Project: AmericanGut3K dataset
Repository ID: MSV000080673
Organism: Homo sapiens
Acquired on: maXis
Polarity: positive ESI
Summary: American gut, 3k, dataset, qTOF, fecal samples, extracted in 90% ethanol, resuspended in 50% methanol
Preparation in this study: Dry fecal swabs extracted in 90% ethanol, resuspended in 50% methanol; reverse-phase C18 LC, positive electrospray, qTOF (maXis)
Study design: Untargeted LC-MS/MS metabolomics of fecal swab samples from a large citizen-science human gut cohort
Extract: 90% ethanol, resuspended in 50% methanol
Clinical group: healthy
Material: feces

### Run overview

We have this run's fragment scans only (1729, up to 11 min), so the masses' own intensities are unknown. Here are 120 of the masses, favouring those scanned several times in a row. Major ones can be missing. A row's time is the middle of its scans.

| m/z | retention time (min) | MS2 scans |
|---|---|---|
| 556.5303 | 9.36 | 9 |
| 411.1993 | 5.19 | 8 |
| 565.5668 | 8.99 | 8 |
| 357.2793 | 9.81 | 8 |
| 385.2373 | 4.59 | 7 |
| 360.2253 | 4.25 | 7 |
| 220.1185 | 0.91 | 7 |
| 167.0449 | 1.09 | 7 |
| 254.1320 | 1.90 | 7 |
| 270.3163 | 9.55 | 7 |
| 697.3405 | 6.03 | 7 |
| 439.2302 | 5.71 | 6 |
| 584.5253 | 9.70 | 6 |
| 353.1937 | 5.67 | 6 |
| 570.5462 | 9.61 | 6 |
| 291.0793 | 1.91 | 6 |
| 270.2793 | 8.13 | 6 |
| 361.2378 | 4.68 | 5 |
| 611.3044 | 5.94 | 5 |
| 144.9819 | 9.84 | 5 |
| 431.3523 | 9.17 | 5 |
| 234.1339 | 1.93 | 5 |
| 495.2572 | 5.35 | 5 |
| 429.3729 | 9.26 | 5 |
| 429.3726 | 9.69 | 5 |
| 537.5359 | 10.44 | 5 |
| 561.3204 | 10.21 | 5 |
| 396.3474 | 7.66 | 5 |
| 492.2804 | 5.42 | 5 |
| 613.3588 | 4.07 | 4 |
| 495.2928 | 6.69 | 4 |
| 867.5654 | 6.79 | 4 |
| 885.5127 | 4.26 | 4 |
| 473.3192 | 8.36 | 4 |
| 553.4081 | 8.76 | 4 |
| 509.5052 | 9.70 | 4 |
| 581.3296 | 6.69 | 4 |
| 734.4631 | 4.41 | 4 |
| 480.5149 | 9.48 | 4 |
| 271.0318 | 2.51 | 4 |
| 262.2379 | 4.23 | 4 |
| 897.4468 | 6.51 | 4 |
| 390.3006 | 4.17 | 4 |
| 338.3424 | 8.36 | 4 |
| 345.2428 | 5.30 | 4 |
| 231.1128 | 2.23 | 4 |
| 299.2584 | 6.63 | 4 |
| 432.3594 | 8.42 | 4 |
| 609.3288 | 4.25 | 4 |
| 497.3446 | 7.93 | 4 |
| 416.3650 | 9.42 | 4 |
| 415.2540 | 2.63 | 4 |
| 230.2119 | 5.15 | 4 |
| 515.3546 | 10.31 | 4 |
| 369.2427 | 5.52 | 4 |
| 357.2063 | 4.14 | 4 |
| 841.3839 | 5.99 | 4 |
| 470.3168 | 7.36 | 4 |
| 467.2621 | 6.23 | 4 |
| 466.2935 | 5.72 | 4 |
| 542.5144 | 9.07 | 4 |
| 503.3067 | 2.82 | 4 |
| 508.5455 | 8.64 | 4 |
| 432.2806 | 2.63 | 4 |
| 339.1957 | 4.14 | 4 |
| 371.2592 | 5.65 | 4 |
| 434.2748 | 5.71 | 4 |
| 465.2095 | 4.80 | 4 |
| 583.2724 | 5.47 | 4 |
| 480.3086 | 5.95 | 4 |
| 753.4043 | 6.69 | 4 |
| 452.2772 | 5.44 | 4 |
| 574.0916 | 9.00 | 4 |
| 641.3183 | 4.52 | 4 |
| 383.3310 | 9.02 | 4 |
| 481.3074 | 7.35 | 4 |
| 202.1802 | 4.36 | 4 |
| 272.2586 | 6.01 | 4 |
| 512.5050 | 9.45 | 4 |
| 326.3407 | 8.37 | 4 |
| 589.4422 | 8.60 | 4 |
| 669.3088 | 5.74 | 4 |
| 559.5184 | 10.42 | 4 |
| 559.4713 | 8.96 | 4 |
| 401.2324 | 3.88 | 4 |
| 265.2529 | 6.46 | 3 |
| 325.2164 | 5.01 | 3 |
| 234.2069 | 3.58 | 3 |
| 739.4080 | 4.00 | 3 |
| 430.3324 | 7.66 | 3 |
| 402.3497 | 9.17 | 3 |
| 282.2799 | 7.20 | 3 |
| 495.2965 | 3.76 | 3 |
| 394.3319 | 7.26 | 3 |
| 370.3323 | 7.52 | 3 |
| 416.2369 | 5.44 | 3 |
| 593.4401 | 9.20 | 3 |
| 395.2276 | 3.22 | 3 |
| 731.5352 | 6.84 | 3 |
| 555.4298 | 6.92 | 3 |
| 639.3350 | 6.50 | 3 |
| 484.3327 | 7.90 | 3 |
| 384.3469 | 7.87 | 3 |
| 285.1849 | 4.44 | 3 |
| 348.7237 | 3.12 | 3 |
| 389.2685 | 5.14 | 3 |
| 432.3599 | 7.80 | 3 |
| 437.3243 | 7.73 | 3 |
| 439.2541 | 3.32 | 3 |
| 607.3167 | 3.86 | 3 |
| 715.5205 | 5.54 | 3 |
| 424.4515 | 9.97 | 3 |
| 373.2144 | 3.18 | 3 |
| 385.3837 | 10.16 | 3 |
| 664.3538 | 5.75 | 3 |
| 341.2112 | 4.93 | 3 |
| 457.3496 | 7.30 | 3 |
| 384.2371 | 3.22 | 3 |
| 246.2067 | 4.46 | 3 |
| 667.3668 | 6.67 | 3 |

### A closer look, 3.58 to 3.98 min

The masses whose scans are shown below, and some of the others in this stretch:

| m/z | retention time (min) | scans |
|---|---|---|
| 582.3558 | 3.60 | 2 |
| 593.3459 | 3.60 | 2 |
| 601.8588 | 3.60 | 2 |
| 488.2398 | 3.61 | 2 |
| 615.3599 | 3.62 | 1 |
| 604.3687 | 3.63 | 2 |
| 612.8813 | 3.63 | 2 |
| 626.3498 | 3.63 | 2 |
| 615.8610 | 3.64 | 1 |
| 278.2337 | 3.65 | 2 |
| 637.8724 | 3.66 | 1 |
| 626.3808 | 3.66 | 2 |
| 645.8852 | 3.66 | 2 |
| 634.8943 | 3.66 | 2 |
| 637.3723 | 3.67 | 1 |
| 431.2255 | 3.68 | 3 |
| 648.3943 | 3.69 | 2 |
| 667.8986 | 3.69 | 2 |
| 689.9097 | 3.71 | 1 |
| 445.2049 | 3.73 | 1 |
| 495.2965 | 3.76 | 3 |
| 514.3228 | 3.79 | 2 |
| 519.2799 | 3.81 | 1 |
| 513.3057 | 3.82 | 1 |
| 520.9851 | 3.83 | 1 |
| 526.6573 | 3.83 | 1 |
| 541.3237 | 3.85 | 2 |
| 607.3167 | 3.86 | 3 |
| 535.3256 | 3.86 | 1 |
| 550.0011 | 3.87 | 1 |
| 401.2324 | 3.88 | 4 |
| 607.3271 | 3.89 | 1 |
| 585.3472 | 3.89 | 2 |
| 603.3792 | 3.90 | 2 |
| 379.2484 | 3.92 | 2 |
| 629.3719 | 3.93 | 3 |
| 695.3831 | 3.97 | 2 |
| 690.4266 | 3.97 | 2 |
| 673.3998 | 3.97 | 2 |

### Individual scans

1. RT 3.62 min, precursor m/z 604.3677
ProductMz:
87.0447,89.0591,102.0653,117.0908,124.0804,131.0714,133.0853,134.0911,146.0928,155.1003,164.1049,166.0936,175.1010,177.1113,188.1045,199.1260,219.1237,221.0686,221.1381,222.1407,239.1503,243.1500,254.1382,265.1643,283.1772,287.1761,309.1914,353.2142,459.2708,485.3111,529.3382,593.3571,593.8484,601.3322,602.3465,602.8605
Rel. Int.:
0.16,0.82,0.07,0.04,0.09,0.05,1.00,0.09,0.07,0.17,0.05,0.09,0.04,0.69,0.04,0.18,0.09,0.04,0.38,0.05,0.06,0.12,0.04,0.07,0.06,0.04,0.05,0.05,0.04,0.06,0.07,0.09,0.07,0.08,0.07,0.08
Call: Ion formula probably C30H54NO11+. This scan alone may not settle the call. (p = 0.89).
Assigned peaks:
- m/z 87.0447 C4H7O2+
- m/z 89.0591 C4H9O2+
- m/z 117.0908 C6H13O2+
- m/z 133.0853 C6H13O3+
- m/z 177.1113 C8H17O4+
- m/z 221.1381 C10H21O5+
- m/z 254.1382 C13H20NO4+
- m/z 265.1643 C12H25O6+
- m/z 309.1914 C14H29O7+
- m/z 353.2142 C16H33O8+
- m/z 459.2708 C27H39O6+
- m/z 485.3111 C26H45O8+
- m/z 529.3382 C28H49O9+

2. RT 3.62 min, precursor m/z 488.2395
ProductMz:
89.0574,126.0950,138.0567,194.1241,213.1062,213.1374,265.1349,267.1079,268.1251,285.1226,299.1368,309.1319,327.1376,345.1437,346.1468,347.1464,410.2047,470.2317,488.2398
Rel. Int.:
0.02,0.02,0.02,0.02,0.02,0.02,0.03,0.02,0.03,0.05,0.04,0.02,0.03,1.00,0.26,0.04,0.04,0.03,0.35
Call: Composition C25H34N3O7+; not identified further. (p = 0.96).
Assigned peaks:
- m/z 285.1226 C16H17N2O3+
- m/z 345.1437 C18H21N2O5+
- m/z 488.2398 C25H34N3O7+ (precursor)

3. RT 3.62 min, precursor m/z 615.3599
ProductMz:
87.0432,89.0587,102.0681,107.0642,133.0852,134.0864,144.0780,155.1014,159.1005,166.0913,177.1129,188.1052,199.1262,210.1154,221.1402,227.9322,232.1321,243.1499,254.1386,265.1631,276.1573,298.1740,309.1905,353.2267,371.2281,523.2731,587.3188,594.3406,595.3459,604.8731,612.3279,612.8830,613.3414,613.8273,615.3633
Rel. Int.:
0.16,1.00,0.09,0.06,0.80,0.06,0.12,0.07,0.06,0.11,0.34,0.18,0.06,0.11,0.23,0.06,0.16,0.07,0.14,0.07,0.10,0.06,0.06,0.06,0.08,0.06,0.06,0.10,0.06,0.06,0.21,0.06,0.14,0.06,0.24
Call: Ion formula probably C28H55O14+. This ion alone may not settle the call. (p = 0.58).
Assigned peaks:
- m/z 87.0432 C4H7O2+
- m/z 89.0587 C4H9O2+
- m/z 133.0852 C6H13O3+
- m/z 159.1005 C8H15O3+
- m/z 177.1129 C8H17O4+
- m/z 265.1631 C12H25O6+
- m/z 309.1905 C14H29O7+
- m/z 371.2281 C16H35O9+
- m/z 615.3633 C28H55O14+ (precursor)

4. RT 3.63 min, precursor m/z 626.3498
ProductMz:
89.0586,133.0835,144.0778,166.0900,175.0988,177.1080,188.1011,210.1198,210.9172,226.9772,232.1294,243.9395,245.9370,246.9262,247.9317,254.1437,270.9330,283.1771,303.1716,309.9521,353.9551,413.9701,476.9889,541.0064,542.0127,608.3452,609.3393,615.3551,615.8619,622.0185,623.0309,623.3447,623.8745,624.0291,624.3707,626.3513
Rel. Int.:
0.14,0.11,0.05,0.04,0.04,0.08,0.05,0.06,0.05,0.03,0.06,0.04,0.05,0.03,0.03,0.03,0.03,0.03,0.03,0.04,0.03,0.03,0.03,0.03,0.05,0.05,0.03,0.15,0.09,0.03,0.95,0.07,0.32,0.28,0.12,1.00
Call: Ion formula probably C30H53NNaO11+. This ion alone may not settle the call. Some main peaks are unassigned, so the spectrum may be mixed.

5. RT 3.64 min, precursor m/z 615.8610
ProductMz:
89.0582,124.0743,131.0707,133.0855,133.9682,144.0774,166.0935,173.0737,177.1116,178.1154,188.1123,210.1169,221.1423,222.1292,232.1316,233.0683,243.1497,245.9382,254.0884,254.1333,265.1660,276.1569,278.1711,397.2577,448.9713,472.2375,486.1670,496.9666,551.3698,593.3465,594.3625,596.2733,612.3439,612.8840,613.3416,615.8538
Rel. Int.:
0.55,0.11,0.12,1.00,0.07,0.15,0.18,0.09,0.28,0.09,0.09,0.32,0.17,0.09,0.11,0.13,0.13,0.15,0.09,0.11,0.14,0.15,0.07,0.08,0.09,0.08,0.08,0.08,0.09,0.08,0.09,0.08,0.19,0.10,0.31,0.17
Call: Low-mass fragments fit 131.0707 C6H11O3+.

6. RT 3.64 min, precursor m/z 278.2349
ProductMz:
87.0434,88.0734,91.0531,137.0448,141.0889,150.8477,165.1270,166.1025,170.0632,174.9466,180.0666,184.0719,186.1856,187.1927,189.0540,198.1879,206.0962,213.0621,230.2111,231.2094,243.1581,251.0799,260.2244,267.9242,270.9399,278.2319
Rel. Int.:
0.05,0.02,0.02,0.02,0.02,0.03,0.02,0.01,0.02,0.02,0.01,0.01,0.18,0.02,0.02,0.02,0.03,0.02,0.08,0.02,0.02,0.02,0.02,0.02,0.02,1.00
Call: Precursor loses H2O to 260.2244.

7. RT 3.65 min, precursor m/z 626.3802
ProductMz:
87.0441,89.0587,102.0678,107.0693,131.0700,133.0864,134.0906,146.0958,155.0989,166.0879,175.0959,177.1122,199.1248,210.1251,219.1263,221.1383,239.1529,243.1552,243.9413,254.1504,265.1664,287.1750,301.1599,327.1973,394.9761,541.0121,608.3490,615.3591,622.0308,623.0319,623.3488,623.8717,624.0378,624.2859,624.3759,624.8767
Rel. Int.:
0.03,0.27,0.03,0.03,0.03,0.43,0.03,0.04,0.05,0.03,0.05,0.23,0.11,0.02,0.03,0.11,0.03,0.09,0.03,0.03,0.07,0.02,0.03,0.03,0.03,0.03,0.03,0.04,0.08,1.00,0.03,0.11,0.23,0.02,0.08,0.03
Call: Low-mass fragments fit 133.0864 C6H13O3+, 89.0587 C4H9O2+. Often a marker: 133.0864 (polyethylene glycol unit), 89.0587 (polyethylene glycol unit); isomers are possible.

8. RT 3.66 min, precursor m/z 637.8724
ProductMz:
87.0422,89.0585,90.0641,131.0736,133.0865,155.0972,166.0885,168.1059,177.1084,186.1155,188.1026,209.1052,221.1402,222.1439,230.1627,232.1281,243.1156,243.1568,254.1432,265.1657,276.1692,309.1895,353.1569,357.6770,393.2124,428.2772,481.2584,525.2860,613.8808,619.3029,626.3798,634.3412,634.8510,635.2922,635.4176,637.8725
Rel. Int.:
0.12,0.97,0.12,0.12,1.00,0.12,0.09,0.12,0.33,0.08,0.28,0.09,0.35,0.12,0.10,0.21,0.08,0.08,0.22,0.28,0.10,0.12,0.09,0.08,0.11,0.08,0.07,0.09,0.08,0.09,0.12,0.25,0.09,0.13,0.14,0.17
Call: Low-mass fragments fit 133.0865 C6H13O3+, 89.0585 C4H9O2+. Often a marker: 133.0865 (polyethylene glycol unit), 89.0585 (polyethylene glycol unit); isomers are possible.

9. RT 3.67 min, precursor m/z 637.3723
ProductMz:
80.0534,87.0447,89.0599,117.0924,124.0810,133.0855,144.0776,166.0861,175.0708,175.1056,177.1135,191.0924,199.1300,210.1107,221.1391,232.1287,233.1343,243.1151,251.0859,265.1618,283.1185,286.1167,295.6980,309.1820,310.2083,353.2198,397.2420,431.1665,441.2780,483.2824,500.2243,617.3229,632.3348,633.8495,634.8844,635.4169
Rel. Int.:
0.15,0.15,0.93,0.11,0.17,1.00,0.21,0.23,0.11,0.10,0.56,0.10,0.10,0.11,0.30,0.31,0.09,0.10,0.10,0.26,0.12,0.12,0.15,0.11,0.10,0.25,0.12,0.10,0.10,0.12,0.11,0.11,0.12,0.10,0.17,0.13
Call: Low-mass fragments fit 89.0599 C4H9O2+, 87.0447 C4H7O2+. Often a marker: 89.0599 (polyethylene glycol unit); isomers are possible.

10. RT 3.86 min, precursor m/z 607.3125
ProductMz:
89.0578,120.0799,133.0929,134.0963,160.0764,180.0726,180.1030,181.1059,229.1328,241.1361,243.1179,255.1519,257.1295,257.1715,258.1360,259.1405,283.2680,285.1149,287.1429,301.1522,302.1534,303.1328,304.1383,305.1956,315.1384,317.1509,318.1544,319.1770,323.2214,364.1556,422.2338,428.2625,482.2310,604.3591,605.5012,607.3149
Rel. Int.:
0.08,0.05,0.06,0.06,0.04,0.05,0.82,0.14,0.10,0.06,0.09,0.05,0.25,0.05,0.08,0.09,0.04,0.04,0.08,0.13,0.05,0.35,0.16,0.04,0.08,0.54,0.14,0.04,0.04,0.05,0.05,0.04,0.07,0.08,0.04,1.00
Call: C33H43N4O7+; most likely C33H42N4O7 as [M+H]+. No structure assigned. (p = 0.83). Likely class: Tetrapyrroles and derivatives. This scan alone may not settle the call.
Assigned peaks:
- m/z 120.0799 C8H10N+
- m/z 134.0963 C9H12N+
- m/z 160.0764 C10H10NO+
- m/z 229.1328 C14H17N2O+
- m/z 257.1295 C15H17N2O2+
- m/z 258.1360 C15H18N2O2+•
- m/z 259.1405 C10H19N4O4+
- m/z 287.1429 C21H19O+
- m/z 303.1328 C16H19N2O4+
- m/z 315.1384 C22H19O2+
- m/z 364.1556 C22H22NO4+
- m/z 482.2310 C31H32NO4+
- m/z 607.3149 C33H43N4O7+ (precursor)

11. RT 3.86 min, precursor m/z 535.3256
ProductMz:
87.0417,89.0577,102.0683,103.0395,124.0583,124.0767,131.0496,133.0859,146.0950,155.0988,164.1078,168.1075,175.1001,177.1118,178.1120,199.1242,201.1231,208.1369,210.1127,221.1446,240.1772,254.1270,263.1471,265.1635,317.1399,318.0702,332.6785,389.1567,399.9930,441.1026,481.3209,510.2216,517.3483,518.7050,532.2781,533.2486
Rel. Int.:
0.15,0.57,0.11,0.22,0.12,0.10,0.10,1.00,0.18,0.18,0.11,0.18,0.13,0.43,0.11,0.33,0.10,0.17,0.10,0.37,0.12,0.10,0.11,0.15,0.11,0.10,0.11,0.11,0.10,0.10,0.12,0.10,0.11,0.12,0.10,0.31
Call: Ion formula probably C30H47O8+. This scan alone may not settle the call. Some main peaks are unassigned, so the spectrum may be mixed.

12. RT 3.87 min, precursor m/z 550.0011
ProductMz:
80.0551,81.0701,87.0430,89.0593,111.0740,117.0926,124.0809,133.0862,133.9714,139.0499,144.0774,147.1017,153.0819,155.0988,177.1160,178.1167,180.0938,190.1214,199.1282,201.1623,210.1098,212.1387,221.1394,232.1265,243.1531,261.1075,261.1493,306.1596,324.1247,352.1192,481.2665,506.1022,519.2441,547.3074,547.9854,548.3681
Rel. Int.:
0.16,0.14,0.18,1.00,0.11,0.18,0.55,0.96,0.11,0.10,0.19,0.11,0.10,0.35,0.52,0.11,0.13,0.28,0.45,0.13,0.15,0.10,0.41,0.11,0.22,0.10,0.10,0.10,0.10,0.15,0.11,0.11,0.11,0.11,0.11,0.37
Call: Low-mass fragments fit 147.1017 C7H15O3+, 139.0499 C6H7N2O2+, 133.0862 C6H13O3+, 89.0593 C4H9O2+, 87.0430 C4H7O2+, 81.0701 C6H9+. Often a marker: 133.0862 (polyethylene glycol unit), 89.0593 (polyethylene glycol unit); isomers are possible.

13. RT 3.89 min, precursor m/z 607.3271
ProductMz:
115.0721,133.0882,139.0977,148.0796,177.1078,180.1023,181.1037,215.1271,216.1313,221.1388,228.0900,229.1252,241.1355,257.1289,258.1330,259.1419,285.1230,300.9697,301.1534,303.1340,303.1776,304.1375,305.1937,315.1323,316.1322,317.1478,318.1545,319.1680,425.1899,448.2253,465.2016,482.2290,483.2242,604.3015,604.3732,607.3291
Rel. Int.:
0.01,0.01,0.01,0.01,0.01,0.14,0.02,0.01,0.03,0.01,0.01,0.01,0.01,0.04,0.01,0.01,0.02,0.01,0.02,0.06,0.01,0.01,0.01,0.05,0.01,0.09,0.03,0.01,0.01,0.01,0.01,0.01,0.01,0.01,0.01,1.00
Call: Ion formula probably C27H52NaO13+. This ion alone may not settle the call.

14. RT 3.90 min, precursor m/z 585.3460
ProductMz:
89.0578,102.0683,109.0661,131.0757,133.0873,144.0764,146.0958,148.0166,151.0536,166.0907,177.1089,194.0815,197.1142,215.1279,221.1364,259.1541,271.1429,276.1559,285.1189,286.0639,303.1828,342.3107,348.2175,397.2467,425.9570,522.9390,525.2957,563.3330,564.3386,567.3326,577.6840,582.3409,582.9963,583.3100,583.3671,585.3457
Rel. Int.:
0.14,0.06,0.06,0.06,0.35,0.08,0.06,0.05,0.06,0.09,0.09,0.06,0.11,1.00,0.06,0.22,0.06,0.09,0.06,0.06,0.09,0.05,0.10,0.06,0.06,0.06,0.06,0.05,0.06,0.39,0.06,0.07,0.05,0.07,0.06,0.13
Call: C27H53O13+; most likely C27H52O13 as [M+H]+. No structure assigned. (p = 0.75).
Assigned peaks:
- m/z 151.0536 C12H7+
- m/z 215.1279 C11H19O4+
- m/z 259.1541 C13H23O5+
- m/z 285.1189 C10H21O9+
- m/z 567.3326 C27H51O12+
- m/z 585.3457 C27H53O13+ (precursor)
Possible structures for C27H52O13 [M+H]+ (probability):
- 0.42 C#CCOCCOCCOCCOCCOCCOCCOCCOCCOCCOCCOCCOCCO
- 0.58 none of these

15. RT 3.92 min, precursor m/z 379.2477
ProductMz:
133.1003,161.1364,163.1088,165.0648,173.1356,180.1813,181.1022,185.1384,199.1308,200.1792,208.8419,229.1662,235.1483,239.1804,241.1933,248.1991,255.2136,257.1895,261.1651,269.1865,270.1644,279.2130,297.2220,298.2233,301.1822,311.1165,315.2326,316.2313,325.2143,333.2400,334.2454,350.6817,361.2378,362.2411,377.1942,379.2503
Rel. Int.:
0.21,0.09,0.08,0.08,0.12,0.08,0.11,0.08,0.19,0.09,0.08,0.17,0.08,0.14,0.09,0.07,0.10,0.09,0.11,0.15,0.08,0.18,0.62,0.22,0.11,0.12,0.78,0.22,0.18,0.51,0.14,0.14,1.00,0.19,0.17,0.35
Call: Composition C22H35O5+; not identified further. (p = 1.00).
Assigned peaks:
- m/z 133.1003 C10H13+
- m/z 241.1933 C18H25+
- m/z 257.1895 C18H25O+
- m/z 297.2220 C21H29O+
- m/z 315.2326 C21H31O2+
- m/z 325.2143 C22H29O2+
- m/z 333.2400 C21H33O3+
- m/z 361.2378 C22H33O4+
- m/z 379.2503 C22H35O5+ (precursor)

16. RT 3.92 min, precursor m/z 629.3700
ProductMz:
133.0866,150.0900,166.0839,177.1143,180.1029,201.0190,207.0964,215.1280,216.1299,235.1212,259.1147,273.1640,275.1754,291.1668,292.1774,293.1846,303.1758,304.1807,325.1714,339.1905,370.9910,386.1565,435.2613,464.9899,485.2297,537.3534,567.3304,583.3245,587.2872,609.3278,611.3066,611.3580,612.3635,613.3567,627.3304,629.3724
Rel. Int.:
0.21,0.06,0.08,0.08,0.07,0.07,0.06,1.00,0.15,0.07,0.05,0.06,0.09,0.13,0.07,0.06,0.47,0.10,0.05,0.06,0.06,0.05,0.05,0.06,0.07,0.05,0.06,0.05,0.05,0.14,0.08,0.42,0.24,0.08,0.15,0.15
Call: Ion formula probably C29H57O14+. This scan alone may not settle the call.

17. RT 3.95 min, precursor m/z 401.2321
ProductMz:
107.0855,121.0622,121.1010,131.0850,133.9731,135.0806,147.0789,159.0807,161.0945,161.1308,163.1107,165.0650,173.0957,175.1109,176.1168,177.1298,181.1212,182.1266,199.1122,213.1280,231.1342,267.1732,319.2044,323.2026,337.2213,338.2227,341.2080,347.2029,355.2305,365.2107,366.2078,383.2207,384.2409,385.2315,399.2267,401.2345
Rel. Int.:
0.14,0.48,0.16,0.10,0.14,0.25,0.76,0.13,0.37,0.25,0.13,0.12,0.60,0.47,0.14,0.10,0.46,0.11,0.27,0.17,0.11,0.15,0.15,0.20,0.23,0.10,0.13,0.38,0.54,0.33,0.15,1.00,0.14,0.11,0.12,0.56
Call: Precursor loses H2O to 383.2207, 2 H2O to 365.2107. Low-mass fragments fit 135.0806 C9H11O+, 131.0850 C10H11+, 121.1010 C9H13+, 107.0855 C8H11+.

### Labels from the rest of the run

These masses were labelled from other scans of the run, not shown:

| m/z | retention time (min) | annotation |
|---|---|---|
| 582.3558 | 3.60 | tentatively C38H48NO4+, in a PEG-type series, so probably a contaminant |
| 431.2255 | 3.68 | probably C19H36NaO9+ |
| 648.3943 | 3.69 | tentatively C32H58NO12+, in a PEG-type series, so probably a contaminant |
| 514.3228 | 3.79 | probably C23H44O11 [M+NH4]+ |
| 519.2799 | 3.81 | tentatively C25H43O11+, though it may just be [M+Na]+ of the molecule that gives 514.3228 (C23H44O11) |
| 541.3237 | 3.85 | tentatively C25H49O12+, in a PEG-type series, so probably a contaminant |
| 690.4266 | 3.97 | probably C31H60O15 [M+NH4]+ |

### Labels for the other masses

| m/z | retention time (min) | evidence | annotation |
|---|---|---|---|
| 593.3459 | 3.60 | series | probably an ethoxylated polymer, one of a series 44.026 Da apart in neutral mass |
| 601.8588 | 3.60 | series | probably an ethoxylated polymer, one of a series 44.026 Da apart in neutral mass |
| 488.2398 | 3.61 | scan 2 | C25H34N3O7+ |
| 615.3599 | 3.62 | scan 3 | tentatively C28H55O14+, in a PEG-type series, so probably a contaminant |
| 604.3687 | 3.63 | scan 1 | tentatively C30H54NO11+, in a PEG-type series, so probably a contaminant |
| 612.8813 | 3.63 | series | probably an ethoxylated polymer, one of a series 44.026 Da apart in neutral mass |
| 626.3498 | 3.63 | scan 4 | tentatively C30H53NNaO11+ (the spectrum may be mixed) |
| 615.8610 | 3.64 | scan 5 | not assigned |
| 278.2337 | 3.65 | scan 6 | not assigned |
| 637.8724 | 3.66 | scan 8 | not assigned |
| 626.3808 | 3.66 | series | probably an ethoxylated polymer, one of a series 44.026 Da apart in neutral mass |
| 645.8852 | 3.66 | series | probably an ethoxylated polymer, one of a series 44.026 Da apart in neutral mass |
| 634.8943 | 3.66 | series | probably an ethoxylated polymer, one of a series 44.026 Da apart in neutral mass |
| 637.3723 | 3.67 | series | probably an ethoxylated polymer, one of a series 44.026 Da apart in neutral mass |
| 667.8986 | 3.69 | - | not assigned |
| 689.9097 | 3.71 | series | probably an ethoxylated polymer, one of a series 44.026 Da apart in neutral mass |
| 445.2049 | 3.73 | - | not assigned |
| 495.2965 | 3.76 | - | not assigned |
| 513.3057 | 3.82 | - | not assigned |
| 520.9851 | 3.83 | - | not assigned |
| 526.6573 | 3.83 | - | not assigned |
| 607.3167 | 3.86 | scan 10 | probably C33H42N4O7 [M+H]+ |
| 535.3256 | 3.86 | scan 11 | tentatively C30H47O8+ (the spectrum may be mixed) |
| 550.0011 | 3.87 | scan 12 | not assigned |
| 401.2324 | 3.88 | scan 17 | not assigned |
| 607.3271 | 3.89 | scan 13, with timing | probably [M+Na]+ of the molecule that gives 585.3472 (C27H52O13), in a PEG-type series, so probably a contaminant |
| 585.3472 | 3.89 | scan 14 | probably C27H52O13 [M+H]+, in a PEG-type series, so probably a contaminant |
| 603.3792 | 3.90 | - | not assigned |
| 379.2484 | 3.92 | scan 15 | C22H35O5+ |
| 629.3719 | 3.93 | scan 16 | tentatively C29H57O14+, in a PEG-type series, so probably a contaminant |
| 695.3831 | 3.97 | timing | probably [M+Na]+ of the molecule that gives 690.4266 (C31H60O15) |
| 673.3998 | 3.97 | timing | probably [M+H]+ of the molecule that gives 690.4266 (C31H60O15) |

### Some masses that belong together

- At 3.89 min, 2 masses probably come from one molecule, C27H52O13, in a PEG-type series, so probably a contaminant: 585.3472 [M+H]+ and 607.3271 [M+Na]+.
- At 3.97 min, 3 masses probably come from one molecule, C31H60O15: 690.4266 [M+NH4]+, 673.3998 [M+H]+ and 695.3831 [M+Na]+.